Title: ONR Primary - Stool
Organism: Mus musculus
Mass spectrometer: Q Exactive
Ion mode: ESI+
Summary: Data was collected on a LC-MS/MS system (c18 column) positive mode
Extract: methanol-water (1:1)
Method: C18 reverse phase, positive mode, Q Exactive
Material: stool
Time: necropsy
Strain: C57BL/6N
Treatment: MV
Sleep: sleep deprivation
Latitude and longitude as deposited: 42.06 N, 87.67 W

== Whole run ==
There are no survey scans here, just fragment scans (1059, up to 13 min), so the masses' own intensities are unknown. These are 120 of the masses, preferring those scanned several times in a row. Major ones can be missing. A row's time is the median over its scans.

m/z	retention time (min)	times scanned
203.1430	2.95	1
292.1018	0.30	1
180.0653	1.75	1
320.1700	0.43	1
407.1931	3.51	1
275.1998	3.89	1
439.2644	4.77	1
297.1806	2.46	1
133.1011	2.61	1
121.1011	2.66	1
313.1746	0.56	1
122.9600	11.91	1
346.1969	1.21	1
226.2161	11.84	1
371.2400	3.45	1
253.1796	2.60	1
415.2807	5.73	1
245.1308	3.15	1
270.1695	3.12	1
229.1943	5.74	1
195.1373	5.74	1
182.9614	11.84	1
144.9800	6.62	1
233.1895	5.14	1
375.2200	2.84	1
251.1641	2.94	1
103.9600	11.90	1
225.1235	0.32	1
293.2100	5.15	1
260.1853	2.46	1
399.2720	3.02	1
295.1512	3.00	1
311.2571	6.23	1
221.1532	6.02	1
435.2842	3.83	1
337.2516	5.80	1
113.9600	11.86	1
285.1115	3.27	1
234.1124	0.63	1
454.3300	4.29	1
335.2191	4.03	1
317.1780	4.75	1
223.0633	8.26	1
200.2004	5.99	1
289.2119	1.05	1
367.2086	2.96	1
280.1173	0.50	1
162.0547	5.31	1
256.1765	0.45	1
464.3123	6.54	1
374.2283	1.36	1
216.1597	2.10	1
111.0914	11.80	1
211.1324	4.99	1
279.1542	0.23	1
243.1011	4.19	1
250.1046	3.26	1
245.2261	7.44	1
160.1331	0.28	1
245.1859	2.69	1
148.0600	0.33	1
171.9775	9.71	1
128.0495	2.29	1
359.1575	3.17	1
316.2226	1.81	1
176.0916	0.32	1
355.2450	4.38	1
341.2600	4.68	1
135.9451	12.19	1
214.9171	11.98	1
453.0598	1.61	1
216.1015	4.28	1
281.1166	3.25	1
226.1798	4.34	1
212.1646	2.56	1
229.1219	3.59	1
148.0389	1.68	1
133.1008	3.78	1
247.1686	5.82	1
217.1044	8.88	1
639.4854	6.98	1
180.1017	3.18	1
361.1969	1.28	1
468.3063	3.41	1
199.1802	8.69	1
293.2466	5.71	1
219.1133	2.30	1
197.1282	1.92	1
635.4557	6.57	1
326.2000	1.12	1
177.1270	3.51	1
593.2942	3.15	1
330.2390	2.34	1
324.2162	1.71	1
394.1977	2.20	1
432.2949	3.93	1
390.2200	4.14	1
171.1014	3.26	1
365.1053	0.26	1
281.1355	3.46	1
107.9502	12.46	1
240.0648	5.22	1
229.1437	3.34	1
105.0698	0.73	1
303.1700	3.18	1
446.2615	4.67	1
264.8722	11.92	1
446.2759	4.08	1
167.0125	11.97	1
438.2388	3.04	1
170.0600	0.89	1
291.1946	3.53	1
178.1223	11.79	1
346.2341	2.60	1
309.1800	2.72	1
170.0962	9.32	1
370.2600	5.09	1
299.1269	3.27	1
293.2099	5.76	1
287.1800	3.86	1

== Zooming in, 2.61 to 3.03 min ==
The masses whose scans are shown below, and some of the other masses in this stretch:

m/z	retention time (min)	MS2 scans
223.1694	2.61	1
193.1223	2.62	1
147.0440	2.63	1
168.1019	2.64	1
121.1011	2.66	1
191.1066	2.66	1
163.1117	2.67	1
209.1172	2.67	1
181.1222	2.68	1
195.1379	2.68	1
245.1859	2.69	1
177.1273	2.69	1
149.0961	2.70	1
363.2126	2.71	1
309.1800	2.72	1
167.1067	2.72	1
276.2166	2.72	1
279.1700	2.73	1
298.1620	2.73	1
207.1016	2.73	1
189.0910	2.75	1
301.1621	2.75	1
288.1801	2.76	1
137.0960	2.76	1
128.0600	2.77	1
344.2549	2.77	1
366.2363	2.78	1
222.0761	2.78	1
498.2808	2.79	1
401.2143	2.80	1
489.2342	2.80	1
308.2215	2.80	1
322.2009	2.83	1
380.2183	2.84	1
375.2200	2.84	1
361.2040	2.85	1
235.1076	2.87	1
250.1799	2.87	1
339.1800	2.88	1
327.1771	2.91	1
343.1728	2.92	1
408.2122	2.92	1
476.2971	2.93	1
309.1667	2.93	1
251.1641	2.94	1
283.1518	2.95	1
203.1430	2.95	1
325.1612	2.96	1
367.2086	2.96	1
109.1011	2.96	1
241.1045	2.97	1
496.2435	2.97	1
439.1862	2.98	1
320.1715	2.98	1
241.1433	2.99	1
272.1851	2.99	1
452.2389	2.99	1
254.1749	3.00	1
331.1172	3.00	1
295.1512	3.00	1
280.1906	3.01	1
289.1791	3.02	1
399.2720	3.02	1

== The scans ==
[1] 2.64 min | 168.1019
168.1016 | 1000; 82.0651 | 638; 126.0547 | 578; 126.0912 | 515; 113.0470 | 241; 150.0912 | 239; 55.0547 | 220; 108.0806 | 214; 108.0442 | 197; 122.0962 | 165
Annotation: The ion is C9H14NO2+. Possibly formed in the source.
Peaks: 55.0547 C4H7+ | 82.0651 C5H8N+ (loss of C4H6O2) | 108.0442 C6H6NO+ (loss of C3H8O) | 108.0806 C7H10N+ (loss of C2H4O2) | 122.0962 C8H12N+ (loss of CH2O2) | 126.0547 C6H8NO2+ (loss of C3H6) | 126.0912 C7H12NO+ (loss of C2H2O) | 150.0912 C9H12NO+ (loss of H2O) | 168.1016 C9H14NO2+ precursor

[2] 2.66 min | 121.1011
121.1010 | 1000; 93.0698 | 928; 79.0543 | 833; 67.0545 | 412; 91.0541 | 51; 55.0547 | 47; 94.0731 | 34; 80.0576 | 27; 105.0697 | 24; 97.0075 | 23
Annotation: The ion is C9H13+.
Peaks: 55.0547 C4H7+ (loss of C5H6) | 67.0545 C5H7+ (loss of C4H6) | 79.0543 C6H7+ (loss of C3H6) | 91.0541 C7H7+ (loss of C2H6) | 93.0698 C7H9+ (loss of C2H4) | 121.1010 C9H13+ precursor

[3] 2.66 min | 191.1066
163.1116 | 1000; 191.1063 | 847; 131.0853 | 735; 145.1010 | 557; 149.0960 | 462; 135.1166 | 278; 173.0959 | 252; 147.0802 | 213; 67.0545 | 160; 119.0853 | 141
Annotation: The ion is C12H15O2+. Possibly formed in the source.
Peaks: 67.0545 C5H7+ | 119.0853 C9H11+ (loss of C3H4O2) | 131.0853 C10H11+ (loss of C2H4O2) | 135.1166 C10H15+ (loss of C2O2) | 145.1010 C11H13+ (loss of CH2O2) | 147.0802 C10H11O+ (loss of C2H4O) | 149.0960 C10H13O+ (loss of C2H2O) | 163.1116 C11H15O+ (loss of CO) | 173.0959 C12H13O+ (loss of H2O) | 191.1063 C12H15O2+ precursor

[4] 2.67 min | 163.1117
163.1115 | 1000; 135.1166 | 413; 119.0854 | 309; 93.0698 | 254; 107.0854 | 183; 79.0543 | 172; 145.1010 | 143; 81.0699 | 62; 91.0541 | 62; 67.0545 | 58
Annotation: The ion is C11H15O+.
Peaks: 67.0545 C5H7+ (loss of C6H8O) | 79.0543 C6H7+ (loss of C5H8O) | 81.0699 C6H9+ (loss of C5H6O) | 91.0541 C7H7+ (loss of C4H8O) | 93.0698 C7H9+ (loss of C4H6O) | 107.0854 C8H11+ (loss of C3H4O) | 119.0854 C9H11+ (loss of C2H4O) | 135.1166 C10H15+ (loss of CO) | 145.1010 C11H13+ (loss of H2O) | 163.1115 C11H15O+ precursor

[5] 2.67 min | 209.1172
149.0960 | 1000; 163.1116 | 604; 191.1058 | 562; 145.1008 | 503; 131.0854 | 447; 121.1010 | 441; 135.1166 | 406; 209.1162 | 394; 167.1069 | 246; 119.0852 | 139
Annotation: [M+H-H2O]+ of C12H18O4; a weak lead is 12-hydroxyjasmonic acid, O=C(O)CC1CCC(=O)C1CC=CCCO or something close to it.
Chance of each structure for C12H18O4 [M+H-H2O]+: 12-hydroxyjasmonic acid, O=C(O)CC1CCC(=O)C1CC=CCCO 22% | 4'-hydroxyjasmonic acid, CC(O)C=CCC1C(=O)CCC1CC(=O)O 6% | none of these 72%
Peaks: 119.0852 C9H11+ (loss of C3H6O3) | 121.1010 C9H13+ (loss of C3H4O3) | 131.0854 C10H11+ (loss of C2H6O3) | 135.1166 C10H15+ (loss of C2H2O3) | 145.1008 C11H13+ (loss of CH2O2 + H2O) | 149.0960 C10H13O+ (loss of C2H4O2) | 163.1116 C11H15O+ (loss of CH2O2) | 167.1069 C10H15O2+ (loss of C2H2O) | 191.1058 C12H15O2+ (loss of H2O) | 209.1162 C12H17O3+ precursor

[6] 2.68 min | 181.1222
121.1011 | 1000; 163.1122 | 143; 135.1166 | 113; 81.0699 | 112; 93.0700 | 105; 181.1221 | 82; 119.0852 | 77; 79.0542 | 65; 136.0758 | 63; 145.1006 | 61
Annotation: The ion is C11H17O2+. Possibly formed in the source.
Peaks: 79.0542 C6H7+ | 81.0699 C6H9+ | 93.0700 C7H9+ (loss of C4H8O2) | 119.0852 C9H11+ (loss of C2H6O2) | 121.1011 C9H13+ (loss of C2H4O2) | 135.1166 C10H15+ (loss of CH2O2) | 145.1006 C11H13+ (loss of 2 H2O) | 163.1122 C11H15O+ (loss of H2O) | 181.1221 C11H17O2+ precursor

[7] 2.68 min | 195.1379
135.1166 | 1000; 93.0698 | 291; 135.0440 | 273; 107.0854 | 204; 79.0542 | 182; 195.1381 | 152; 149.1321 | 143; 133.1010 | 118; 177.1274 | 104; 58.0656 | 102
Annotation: The ion is C12H19O2+.
Peaks: 79.0542 C6H7+ | 93.0698 C7H9+ | 107.0854 C8H11+ (loss of C4H8O2) | 133.1010 C10H13+ (loss of C2H6O2) | 135.1166 C10H15+ (loss of C2H4O2) | 149.1321 C11H17+ (loss of CH2O2) | 177.1274 C12H17O+ (loss of H2O) | 195.1381 C12H19O2+ precursor

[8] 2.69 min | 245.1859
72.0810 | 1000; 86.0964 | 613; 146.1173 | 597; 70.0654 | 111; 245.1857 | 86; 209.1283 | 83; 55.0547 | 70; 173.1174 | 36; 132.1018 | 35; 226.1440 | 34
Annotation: Ion C12H25N2O3+, likely [M+H]+ of C12H24N2O3; structure open. Class: Carboxylic acids and derivatives.
Peaks: 55.0547 C4H7+ | 70.0654 C4H8N+ | 72.0810 C4H10N+ | 86.0964 C5H12N+ | 146.1173 C7H16NO2+ (loss of C5H9NO) | 245.1857 C12H25N2O3+ precursor

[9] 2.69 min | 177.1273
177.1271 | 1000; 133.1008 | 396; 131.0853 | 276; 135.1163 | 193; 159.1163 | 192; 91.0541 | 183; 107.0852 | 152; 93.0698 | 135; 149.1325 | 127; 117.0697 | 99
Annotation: The ion is C12H17O+.
Peaks: 91.0541 C7H7+ (loss of C5H10O) | 93.0698 C7H9+ (loss of C5H8O) | 107.0852 C8H11+ (loss of C4H6O) | 117.0697 C9H9+ (loss of C3H8O) | 131.0853 C10H11+ (loss of C2H6O) | 133.1008 C10H13+ (loss of C2H4O) | 135.1163 C10H15+ (loss of C2H2O) | 149.1325 C11H17+ (loss of CO) | 159.1163 C12H15+ (loss of H2O) | 177.1271 C12H17O+ precursor

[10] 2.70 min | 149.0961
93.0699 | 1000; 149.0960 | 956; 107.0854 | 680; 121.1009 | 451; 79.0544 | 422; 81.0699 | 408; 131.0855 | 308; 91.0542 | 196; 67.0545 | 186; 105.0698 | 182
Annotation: The ion is C10H13O+. Possibly formed in the source.
Peaks: 67.0545 C5H7+ (loss of C5H6O) | 79.0544 C6H7+ (loss of C4H6O) | 81.0699 C6H9+ (loss of C4H4O) | 91.0542 C7H7+ (loss of C3H6O) | 93.0699 C7H9+ (loss of C3H4O) | 105.0698 C8H9+ (loss of C2H4O) | 107.0854 C8H11+ (loss of C2H2O) | 121.1009 C9H13+ (loss of CO) | 131.0855 C10H11+ (loss of H2O) | 149.0960 C10H13O+ precursor

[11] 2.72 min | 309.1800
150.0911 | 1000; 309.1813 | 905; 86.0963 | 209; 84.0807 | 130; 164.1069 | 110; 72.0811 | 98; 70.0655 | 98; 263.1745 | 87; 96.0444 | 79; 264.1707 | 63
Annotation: The ion is C16H25N2O4+.
Peaks: 70.0655 C4H8N+ | 72.0811 C4H10N+ | 84.0807 C5H10N+ | 86.0963 C5H12N+ | 96.0444 C5H6NO+ | 150.0911 C9H12NO+ | 164.1069 C10H14NO+ | 263.1745 C15H23N2O2+ (loss of CH2O2) | 309.1813 C16H25N2O4+ precursor

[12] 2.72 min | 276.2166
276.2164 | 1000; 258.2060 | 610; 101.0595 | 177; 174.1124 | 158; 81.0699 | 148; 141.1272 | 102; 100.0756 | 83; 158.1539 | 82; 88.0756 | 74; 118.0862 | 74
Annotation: Ion C14H30NO4+, likely [M+H]+ of C14H29NO4; structure open.
Peaks: 81.0699 C6H9+ | 88.0756 C4H10NO+ | 100.0756 C5H10NO+ | 101.0595 C5H9O2+ | 118.0862 C5H12NO2+ | 141.1272 C9H17O+ | 158.1539 C9H20NO+ | 174.1124 C8H16NO3+ | 258.2060 C14H28NO3+ (loss of H2O) | 276.2164 C14H30NO4+ precursor

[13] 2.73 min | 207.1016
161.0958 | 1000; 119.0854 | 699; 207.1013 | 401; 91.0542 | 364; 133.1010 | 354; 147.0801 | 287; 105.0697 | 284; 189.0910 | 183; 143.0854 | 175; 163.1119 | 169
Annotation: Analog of 2-Methyl-3-methoxy-4-phenylbutyric acid (COC(Cc1ccccc1)C(C)C(=O)O); mass difference -2.0157, -H2. Formula C12H14O3, [M+H]+. The formula is firmer than the structure.
Peaks: 91.0542 C7H7+ | 105.0697 C8H9+ | 119.0854 C9H11+ (loss of C3H4O3) | 133.1010 C10H13+ (loss of C2H2O3) | 143.0854 C11H11+ (loss of CH2O2 + H2O) | 147.0801 C10H11O+ (loss of C2H4O2) | 161.0958 C11H13O+ (loss of CH2O2) | 163.1119 C11H15O+ (loss of CO2) | 189.0910 C12H13O2+ (loss of H2O) | 207.1013 C12H15O3+ precursor

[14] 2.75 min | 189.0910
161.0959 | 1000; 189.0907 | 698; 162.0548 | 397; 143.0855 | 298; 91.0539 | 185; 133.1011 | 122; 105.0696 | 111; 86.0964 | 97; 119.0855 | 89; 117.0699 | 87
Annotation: Comes out with scan 13, and together they fit one molecule, C12H14O3, as [M+H]+ there and [M+H-H2O]+ here. That would make the ion C12H13O2+.
Chance of each structure for C12H14O3 [M+H-H2O]+: 7-(5-oxocyclopenten-1-yl)hept-5-ynoic acid, O=C(O)CCCC#CCC1=CCCC1=O 7% | 9-butylidene-8,10-dioxatricyclo[4.3.1.01,6]dec-4-en-7-one, CCCC=C1OC(=O)C23C=CCCC12O3 3% | none of these 90%
Peaks: 91.0539 C7H7+ (loss of C5H6O2) | 105.0696 C8H9+ (loss of C4H4O2) | 117.0699 C9H9+ (loss of C3H4O2) | 119.0855 C9H11+ (loss of C3H2O2) | 133.1011 C10H13+ (loss of C2O2) | 143.0855 C11H11+ (loss of CH2O2) | 161.0959 C11H13O+ (loss of CO) | 189.0907 C12H13O2+ precursor

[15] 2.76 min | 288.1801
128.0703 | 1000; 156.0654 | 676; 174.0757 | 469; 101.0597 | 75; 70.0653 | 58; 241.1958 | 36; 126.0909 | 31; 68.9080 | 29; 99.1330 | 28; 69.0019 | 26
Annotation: Ion C14H26NO5+, likely [M+H]+ of C14H25NO5; structure open.
Peaks: 70.0653 C4H8N+ | 101.0597 C5H9O2+ | 128.0703 C6H10NO2+ | 156.0654 C7H10NO3+ | 174.0757 C7H12NO4+

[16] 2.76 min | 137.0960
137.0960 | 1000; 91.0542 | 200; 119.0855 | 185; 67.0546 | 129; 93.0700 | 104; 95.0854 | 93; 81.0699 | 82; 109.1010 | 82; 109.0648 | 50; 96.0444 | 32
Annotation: The ion is C9H13O+.
Peaks: 67.0546 C5H7+ (loss of C4H6O) | 81.0699 C6H9+ (loss of C3H4O) | 91.0542 C7H7+ (loss of C2H6O) | 93.0700 C7H9+ (loss of C2H4O) | 95.0854 C7H11+ (loss of C2H2O) | 109.0648 C7H9O+ (loss of C2H4) | 109.1010 C8H13+ (loss of CO) | 119.0855 C9H11+ (loss of H2O) | 137.0960 C9H13O+ precursor

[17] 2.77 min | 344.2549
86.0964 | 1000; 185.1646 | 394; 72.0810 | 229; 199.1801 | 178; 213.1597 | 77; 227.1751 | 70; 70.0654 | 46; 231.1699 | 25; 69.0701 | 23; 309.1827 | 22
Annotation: [M+H]+ of C17H33N3O4; a weak lead is Val-Leu-Ile, CCC(C)C(NC(=O)C(CC(C)C)NC(=O)C(N)C(C)C)C(=O)O or something close to it.
Peaks: 70.0654 C4H8N+ | 72.0810 C4H10N+ | 86.0964 C5H12N+ | 185.1646 C10H21N2O+ | 199.1801 C11H23N2O+ | 213.1597 C11H21N2O2+ | 227.1751 C12H23N2O2+

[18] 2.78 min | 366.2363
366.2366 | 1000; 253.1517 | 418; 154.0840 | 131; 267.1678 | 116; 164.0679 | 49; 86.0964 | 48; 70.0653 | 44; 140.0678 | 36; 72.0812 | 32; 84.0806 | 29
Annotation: Appears at about the same time as scan 17, and together they fit one molecule, C17H33N3O4, as [M+H]+ there and [M+Na]+ here. That would make the ion C17H33N3NaO4+.
Peaks: 70.0653 C4H8N+ | 72.0812 C4H10N+ | 84.0806 C5H10N+ | 86.0964 C5H12N+ | 140.0678 C5H11NNaO2+ | 154.0840 C6H13NNaO2+ | 164.0679 C7H11NNaO2+ | 253.1517 C11H22N2NaO3+ | 267.1678 C12H24N2NaO3+ (loss of C5H9NO) | 366.2366 C17H33N3NaO4+ precursor

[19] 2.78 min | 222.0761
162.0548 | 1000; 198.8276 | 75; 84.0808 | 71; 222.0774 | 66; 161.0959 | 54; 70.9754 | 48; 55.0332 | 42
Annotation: Tentative composition C11H12NO4+.
Peaks: 162.0548 C9H8NO2+ (loss of C2H4O2) | 222.0774 C11H12NO4+ precursor

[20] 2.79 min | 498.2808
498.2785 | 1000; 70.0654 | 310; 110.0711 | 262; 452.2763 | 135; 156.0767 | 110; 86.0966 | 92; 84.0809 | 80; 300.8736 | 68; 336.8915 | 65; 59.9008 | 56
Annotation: Tentative composition C24H40N3O8+. This scan alone may not settle the call.
Peaks: 70.0654 C4H8N+ | 84.0809 C5H10N+ | 86.0966 C5H12N+ | 110.0711 C5H8N3+ | 156.0767 C6H10N3O2+ | 452.2763 C23H38N3O6+ (loss of CH2O2) | 498.2785 C24H40N3O8+ precursor

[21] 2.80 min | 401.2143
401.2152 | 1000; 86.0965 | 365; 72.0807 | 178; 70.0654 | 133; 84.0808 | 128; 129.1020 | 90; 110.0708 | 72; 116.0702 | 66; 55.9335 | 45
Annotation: Fragments with one fitting formula: 116.0702 C5H10NO2+, 110.0708 C5H8N3+, 86.0965 C5H12N+, 84.0808 C5H10N+, 72.0807 C4H10N+, 70.0654 C4H8N+. Often a marker: 110.0708 (histidine immonium), 86.0965 (leucine or isoleucine immonium), 84.0808 (lysine or pipecolate immonium); isomers are possible.

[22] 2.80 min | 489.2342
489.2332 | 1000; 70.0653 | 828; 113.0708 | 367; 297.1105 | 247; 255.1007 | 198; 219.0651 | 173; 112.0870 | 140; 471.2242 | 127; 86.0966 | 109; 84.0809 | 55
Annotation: Precursor loses H2O to 471.2242. Fragments with one fitting formula: 113.0708 C5H9N2O+, 86.0966 C5H12N+, 84.0809 C5H10N+, 70.0653 C4H8N+. Often a marker: 70.0653 (proline immonium); isomers are possible. Tentative formulas, best first: C24H33N4O7+ 0.14.

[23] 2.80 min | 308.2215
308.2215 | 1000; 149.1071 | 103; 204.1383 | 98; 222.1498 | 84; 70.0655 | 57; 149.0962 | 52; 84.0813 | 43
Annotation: Tentative composition C18H30NO3+.
Peaks: 70.0655 C4H8N+ | 84.0813 C5H10N+ | 149.0962 C10H13O+ | 204.1383 C13H18NO+ | 308.2215 C18H30NO3+ precursor

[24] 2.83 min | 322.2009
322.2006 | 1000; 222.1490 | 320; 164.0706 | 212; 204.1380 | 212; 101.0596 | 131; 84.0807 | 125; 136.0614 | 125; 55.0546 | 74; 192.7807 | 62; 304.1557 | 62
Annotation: The ion is C18H28NO4+.
Peaks: 55.0546 C4H7+ | 84.0807 C5H10N+ | 101.0596 C5H9O2+ | 164.0706 C9H10NO2+ | 204.1380 C13H18NO+ | 222.1490 C13H20NO2+ | 322.2006 C18H28NO4+ precursor

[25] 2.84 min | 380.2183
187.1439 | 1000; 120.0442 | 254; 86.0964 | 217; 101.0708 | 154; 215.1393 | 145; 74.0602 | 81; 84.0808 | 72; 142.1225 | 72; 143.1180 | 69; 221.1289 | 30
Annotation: Ion C19H30N3O5+, likely [M+H]+ of C19H29N3O5; structure open.
Chance of each structure for C19H29N3O5 [M+H]+: Thr-Ile-Phe, CCC(C)C(NC(=O)C(N)C(C)O)C(=O)NC(Cc1ccccc1)C(=O)O 44% | Thr-Leu-Phe, CC(C)CC(NC(=O)C(N)C(C)O)C(=O)NC(Cc1ccccc1)C(=O)O 7% | none of these 49%
Peaks: 74.0602 C3H8NO+ | 84.0808 C5H10N+ | 86.0964 C5H12N+ | 101.0708 C4H9N2O+ | 120.0442 C7H6NO+ | 142.1225 C8H16NO+ | 143.1180 C7H15N2O+ | 187.1439 C9H19N2O2+ | 215.1393 C10H19N2O3+

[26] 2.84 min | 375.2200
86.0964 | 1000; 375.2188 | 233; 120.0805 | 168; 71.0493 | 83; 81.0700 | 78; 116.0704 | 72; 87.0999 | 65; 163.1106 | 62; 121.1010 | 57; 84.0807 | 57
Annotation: Fragments with one fitting formula: 121.1010 C9H13+, 120.0805 C8H10N+, 116.0704 C5H10NO2+, 86.0964 C5H12N+, 84.0807 C5H10N+, 81.0700 C6H9+, 71.0493 C4H7O+. Often a marker: 120.0805 (phenylalanine immonium), 86.0964 (leucine or isoleucine immonium); isomers are possible.

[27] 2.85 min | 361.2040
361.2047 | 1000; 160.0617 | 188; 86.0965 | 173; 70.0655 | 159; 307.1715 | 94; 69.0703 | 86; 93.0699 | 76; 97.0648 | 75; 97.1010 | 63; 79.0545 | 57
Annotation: Precursor loses 3 H2O to 307.1715. Fragments with one fitting formula: 97.1010 C7H13+, 97.0648 C6H9O+, 93.0699 C7H9+, 86.0965 C5H12N+, 79.0545 C6H7+, 70.0655 C4H8N+, 69.0703 C5H9+. Often a marker: 86.0965 (leucine or isoleucine immonium), 70.0655 (proline immonium); isomers are possible.

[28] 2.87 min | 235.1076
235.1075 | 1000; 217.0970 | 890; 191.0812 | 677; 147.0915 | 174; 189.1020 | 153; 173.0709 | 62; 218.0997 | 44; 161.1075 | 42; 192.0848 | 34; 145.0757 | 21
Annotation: [M+H]+ of C12H14N2O3; best candidate, uncertain: 4-(2-hydroxyethyl)-6,7-dimethyl-1H-quinoxaline-2,3-dione, Cc1cc2[nH]c(=O)c(=O)n(CCO)c2cc1C.
Chance of each structure for C12H14N2O3 [M+H]+: 4-(2-hydroxyethyl)-6,7-dimethyl-1H-quinoxaline-2,3-dione, Cc1cc2[nH]c(=O)c(=O)n(CCO)c2cc1C 56% | none of these 44%
Peaks: 147.0915 C9H11N2+ (loss of C3H4O3) | 161.1075 C10H13N2+ (loss of C2H2O3) | 173.0709 C10H9N2O+ (loss of C2H6O2) | 189.1020 C11H13N2O+ (loss of CH2O2) | 191.0812 C10H11N2O2+ (loss of C2H4O) | 217.0970 C12H13N2O2+ (loss of H2O) | 235.1075 C12H15N2O3+ precursor

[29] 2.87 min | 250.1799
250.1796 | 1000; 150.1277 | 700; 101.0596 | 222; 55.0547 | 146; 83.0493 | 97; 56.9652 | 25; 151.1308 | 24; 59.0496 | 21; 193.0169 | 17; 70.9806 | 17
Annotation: The ion is C15H24NO2+.
Peaks: 55.0547 C4H7+ | 83.0493 C5H7O+ | 101.0596 C5H9O2+ | 150.1277 C10H16N+ | 250.1796 C15H24NO2+ precursor

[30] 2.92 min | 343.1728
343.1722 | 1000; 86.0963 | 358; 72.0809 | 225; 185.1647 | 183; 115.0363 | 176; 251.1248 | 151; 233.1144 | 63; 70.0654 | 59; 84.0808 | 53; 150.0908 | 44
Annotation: Fragments with one fitting formula: 86.0963 C5H12N+, 84.0808 C5H10N+, 72.0809 C4H10N+, 70.0654 C4H8N+. Often a marker: 86.0963 (leucine or isoleucine immonium), 70.0654 (proline immonium); isomers are possible.

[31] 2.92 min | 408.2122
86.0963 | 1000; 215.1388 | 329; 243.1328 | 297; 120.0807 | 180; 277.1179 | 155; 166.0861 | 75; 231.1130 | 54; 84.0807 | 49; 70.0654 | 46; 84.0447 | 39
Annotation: [M+H]+ of C20H29N3O6; a weak lead is Ile-Glu-Phe, CCC(C)C(N)C(=O)NC(CCC(=O)O)C(=O)NC(Cc1ccccc1)C(=O)O or something close to it.
Chance of each structure for C20H29N3O6 [M+H]+: Ile-Glu-Phe, CCC(C)C(N)C(=O)NC(CCC(=O)O)C(=O)NC(Cc1ccccc1)C(=O)O 34% | Leu-Glu-Phe, CC(C)CC(N)C(=O)NC(CCC(=O)O)C(=O)NC(Cc1ccccc1)C(=O)O 9% | Glu-Ile-Phe, CCC(C)C(NC(=O)C(N)CCC(=O)O)C(=O)NC(Cc1ccccc1)C(=O)O 4% | none of these 53%
Peaks: 70.0654 C4H8N+ | 84.0807 C5H10N+ | 86.0963 C5H12N+ | 120.0807 C8H10N+ | 166.0861 C9H12NO2+ | 215.1388 C10H19N2O3+ | 231.1130 C13H15N2O2+ | 243.1328 C11H19N2O4+ | 277.1179 C14H17N2O4+

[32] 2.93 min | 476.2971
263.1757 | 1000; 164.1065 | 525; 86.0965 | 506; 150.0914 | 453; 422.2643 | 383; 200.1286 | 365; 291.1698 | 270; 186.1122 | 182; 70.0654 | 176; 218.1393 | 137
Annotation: Precursor loses 3 H2O to 422.2643. Fragments with one fitting formula: 150.0914 C9H12NO+, 86.0965 C5H12N+, 70.0654 C4H8N+. Often a marker: 86.0965 (leucine or isoleucine immonium), 70.0654 (proline immonium); isomers are possible.

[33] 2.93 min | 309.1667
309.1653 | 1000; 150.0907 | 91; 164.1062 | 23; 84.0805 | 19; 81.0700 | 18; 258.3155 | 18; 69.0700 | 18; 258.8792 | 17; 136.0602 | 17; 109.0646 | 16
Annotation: Fragments with one fitting formula: 84.0805 C5H10N+, 81.0700 C6H9+, 69.0700 C5H9+. Often a marker: 84.0805 (lysine or pipecolate immonium); isomers are possible.

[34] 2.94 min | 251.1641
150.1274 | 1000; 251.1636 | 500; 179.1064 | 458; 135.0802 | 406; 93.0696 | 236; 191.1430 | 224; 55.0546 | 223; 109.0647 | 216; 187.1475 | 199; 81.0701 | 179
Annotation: Precursor loses C2H4O2 to 191.1430, CH2O2 + H2O to 187.1475. Fragments with one fitting formula: 109.0647 C7H9O+, 93.0696 C7H9+, 81.0701 C6H9+, 55.0546 C4H7+.

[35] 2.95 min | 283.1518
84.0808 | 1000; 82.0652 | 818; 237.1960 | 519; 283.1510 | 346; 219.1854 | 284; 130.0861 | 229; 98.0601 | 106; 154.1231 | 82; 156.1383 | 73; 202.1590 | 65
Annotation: Fragments with one fitting formula: 154.1231 C9H16NO+, 130.0861 C6H12NO2+, 98.0601 C5H8NO+, 84.0808 C5H10N+, 82.0652 C5H8N+. Often a marker: 84.0808 (lysine or pipecolate immonium); isomers are possible.

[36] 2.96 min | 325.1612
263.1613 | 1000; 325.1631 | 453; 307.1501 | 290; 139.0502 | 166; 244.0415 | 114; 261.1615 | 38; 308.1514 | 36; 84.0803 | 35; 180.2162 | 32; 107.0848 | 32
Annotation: Tentative composition C15H26NaO6+. Another ion of the same compound would help confirm this.
Peaks: 263.1613 C14H24NaO3+ (loss of CH2O3) | 307.1501 C15H24NaO5+ (loss of H2O) | 325.1631 C15H26NaO6+ precursor

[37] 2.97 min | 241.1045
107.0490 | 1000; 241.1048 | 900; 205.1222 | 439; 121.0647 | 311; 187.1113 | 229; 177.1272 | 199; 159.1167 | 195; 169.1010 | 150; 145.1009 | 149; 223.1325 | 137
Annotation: Tentative composition C10H18NaO5+. Another ion of the same compound would help confirm this.

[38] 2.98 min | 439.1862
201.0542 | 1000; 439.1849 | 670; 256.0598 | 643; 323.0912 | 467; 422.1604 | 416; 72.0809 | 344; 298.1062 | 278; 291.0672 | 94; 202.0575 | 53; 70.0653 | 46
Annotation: Ion C24H27N2O6+, likely [M+H]+ of C24H26N2O6; structure open.
Peaks: 70.0653 C4H8N+ | 72.0809 C4H10N+ | 201.0542 C12H9O3+ | 256.0598 C14H10NO4+ | 298.1062 C17H16NO4+ | 323.0912 C19H15O5+ | 422.1604 C24H24NO6+ (loss of NH3) | 439.1849 C24H27N2O6+ precursor

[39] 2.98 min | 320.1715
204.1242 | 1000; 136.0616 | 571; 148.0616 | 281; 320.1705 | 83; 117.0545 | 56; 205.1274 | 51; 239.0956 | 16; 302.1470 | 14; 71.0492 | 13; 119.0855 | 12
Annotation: Ion C15H22N5O3+, likely [M+H]+ of C15H21N5O3; structure open.
Peaks: 117.0545 C5H9O3+ | 136.0616 C5H6N5+ | 148.0616 C6H6N5+ | 204.1242 C10H14N5+ | 320.1705 C15H22N5O3+ precursor

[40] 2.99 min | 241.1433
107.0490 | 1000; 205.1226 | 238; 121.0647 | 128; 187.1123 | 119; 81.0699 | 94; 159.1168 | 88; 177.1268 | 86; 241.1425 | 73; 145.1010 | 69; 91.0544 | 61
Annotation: Tentative composition C13H21O4+. This scan alone may not settle the call.
Peaks: 81.0699 C6H9+ | 91.0544 C7H7+ | 107.0490 C7H7O+ | 121.0647 C8H9O+ | 145.1010 C11H13+ | 159.1168 C12H15+ | 177.1268 C12H17O+ (loss of CH2O2 + H2O) | 187.1123 C13H15O+ (loss of 3 H2O) | 205.1226 C13H17O2+ (loss of 2 H2O) | 241.1425 C13H21O4+ precursor

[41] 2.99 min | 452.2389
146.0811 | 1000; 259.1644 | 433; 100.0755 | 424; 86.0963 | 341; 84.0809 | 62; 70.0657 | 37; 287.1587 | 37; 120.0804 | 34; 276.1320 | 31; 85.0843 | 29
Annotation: Ion C22H34N3O7+, likely [M+H]+ of C22H33N3O7; structure open.
Peaks: 84.0809 C5H10N+ | 86.0963 C5H12N+ | 100.0755 C5H10NO+ | 146.0811 C6H12NO3+ | 259.1644 C12H23N2O4+

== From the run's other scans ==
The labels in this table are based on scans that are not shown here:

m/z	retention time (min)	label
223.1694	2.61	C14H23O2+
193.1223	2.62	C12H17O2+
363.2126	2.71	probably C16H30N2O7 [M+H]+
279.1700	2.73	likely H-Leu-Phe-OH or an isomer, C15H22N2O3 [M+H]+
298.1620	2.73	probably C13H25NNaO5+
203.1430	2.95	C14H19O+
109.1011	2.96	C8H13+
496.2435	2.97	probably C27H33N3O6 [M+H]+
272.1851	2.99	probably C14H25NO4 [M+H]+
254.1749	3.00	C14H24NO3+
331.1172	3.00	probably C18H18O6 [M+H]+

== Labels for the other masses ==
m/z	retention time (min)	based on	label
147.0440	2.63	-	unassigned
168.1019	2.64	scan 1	C9H14NO2+
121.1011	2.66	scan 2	C9H13+
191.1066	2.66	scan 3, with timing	probably [M+H-2H2O]+ of the molecule that gives 209.1172 (tentatively 12-hydroxyjasmonic acid or an isomer)
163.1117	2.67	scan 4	C11H15O+
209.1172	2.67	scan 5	tentatively 12-hydroxyjasmonic acid or an isomer, C12H18O4 [M+H-H2O]+
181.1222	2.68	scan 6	C11H17O2+
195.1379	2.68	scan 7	C12H19O2+
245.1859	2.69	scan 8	probably C12H24N2O3 [M+H]+
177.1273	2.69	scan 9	C12H17O+
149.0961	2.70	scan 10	C10H13O+
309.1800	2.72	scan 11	C16H25N2O4+
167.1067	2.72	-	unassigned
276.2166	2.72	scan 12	probably C14H29NO4 [M+H]+
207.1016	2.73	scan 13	probably C12H14O3 [M+H]+
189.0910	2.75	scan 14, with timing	probably [M+H-H2O]+ of the molecule that gives 207.1016 (C12H14O3)
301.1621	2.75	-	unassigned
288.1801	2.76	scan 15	probably C14H25NO5 [M+H]+
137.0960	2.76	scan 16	C9H13O+
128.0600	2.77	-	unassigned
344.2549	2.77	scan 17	tentatively Val-Leu-Ile or an isomer, C17H33N3O4 [M+H]+
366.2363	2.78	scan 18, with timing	probably [M+Na]+ of the molecule that gives 344.2549 (tentatively Val-Leu-Ile or an isomer)
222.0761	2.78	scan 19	tentatively C11H12NO4+
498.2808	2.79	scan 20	tentatively C24H40N3O8+
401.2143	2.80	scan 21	unassigned
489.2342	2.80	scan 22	unassigned
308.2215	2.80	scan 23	tentatively C18H30NO3+
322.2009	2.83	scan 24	C18H28NO4+
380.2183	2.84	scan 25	probably C19H29N3O5 [M+H]+
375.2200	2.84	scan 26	unassigned
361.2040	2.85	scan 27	unassigned
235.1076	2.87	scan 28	tentatively 4-(2-hydroxyethyl)-6,7-dimethyl-1H-quinoxaline-2,3-dione, C12H14N2O3 [M+H]+
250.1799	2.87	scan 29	C15H24NO2+
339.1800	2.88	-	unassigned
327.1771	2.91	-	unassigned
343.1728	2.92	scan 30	unassigned
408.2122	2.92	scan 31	tentatively Ile-Glu-Phe or an isomer, C20H29N3O6 [M+H]+
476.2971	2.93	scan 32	unassigned
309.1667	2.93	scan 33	unassigned
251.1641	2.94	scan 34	unassigned
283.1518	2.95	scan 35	unassigned
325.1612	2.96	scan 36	tentatively C15H26NaO6+
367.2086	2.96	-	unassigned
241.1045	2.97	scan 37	tentatively C10H18NaO5+
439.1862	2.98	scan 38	probably C24H26N2O6 [M+H]+
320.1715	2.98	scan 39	probably C15H21N5O3 [M+H]+
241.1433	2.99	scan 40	tentatively C13H21O4+
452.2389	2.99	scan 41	probably C22H33N3O7 [M+H]+
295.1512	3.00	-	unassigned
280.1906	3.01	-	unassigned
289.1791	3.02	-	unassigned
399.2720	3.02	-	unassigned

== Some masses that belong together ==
- At 2.67 min, 2 masses probably come from one molecule, tentatively 12-hydroxyjasmonic acid or an isomer (C12H18O4): 209.1172 [M+H-H2O]+ and 191.1066 [M+H-2H2O]+.
- At 2.73 min, 2 masses probably come from one molecule, C12H14O3: 207.1016 [M+H]+ and 189.0910 [M+H-H2O]+.
- At 2.77 min, 2 masses probably come from one molecule, tentatively Val-Leu-Ile or an isomer (C17H33N3O4): 344.2549 [M+H]+ and 366.2363 [M+Na]+.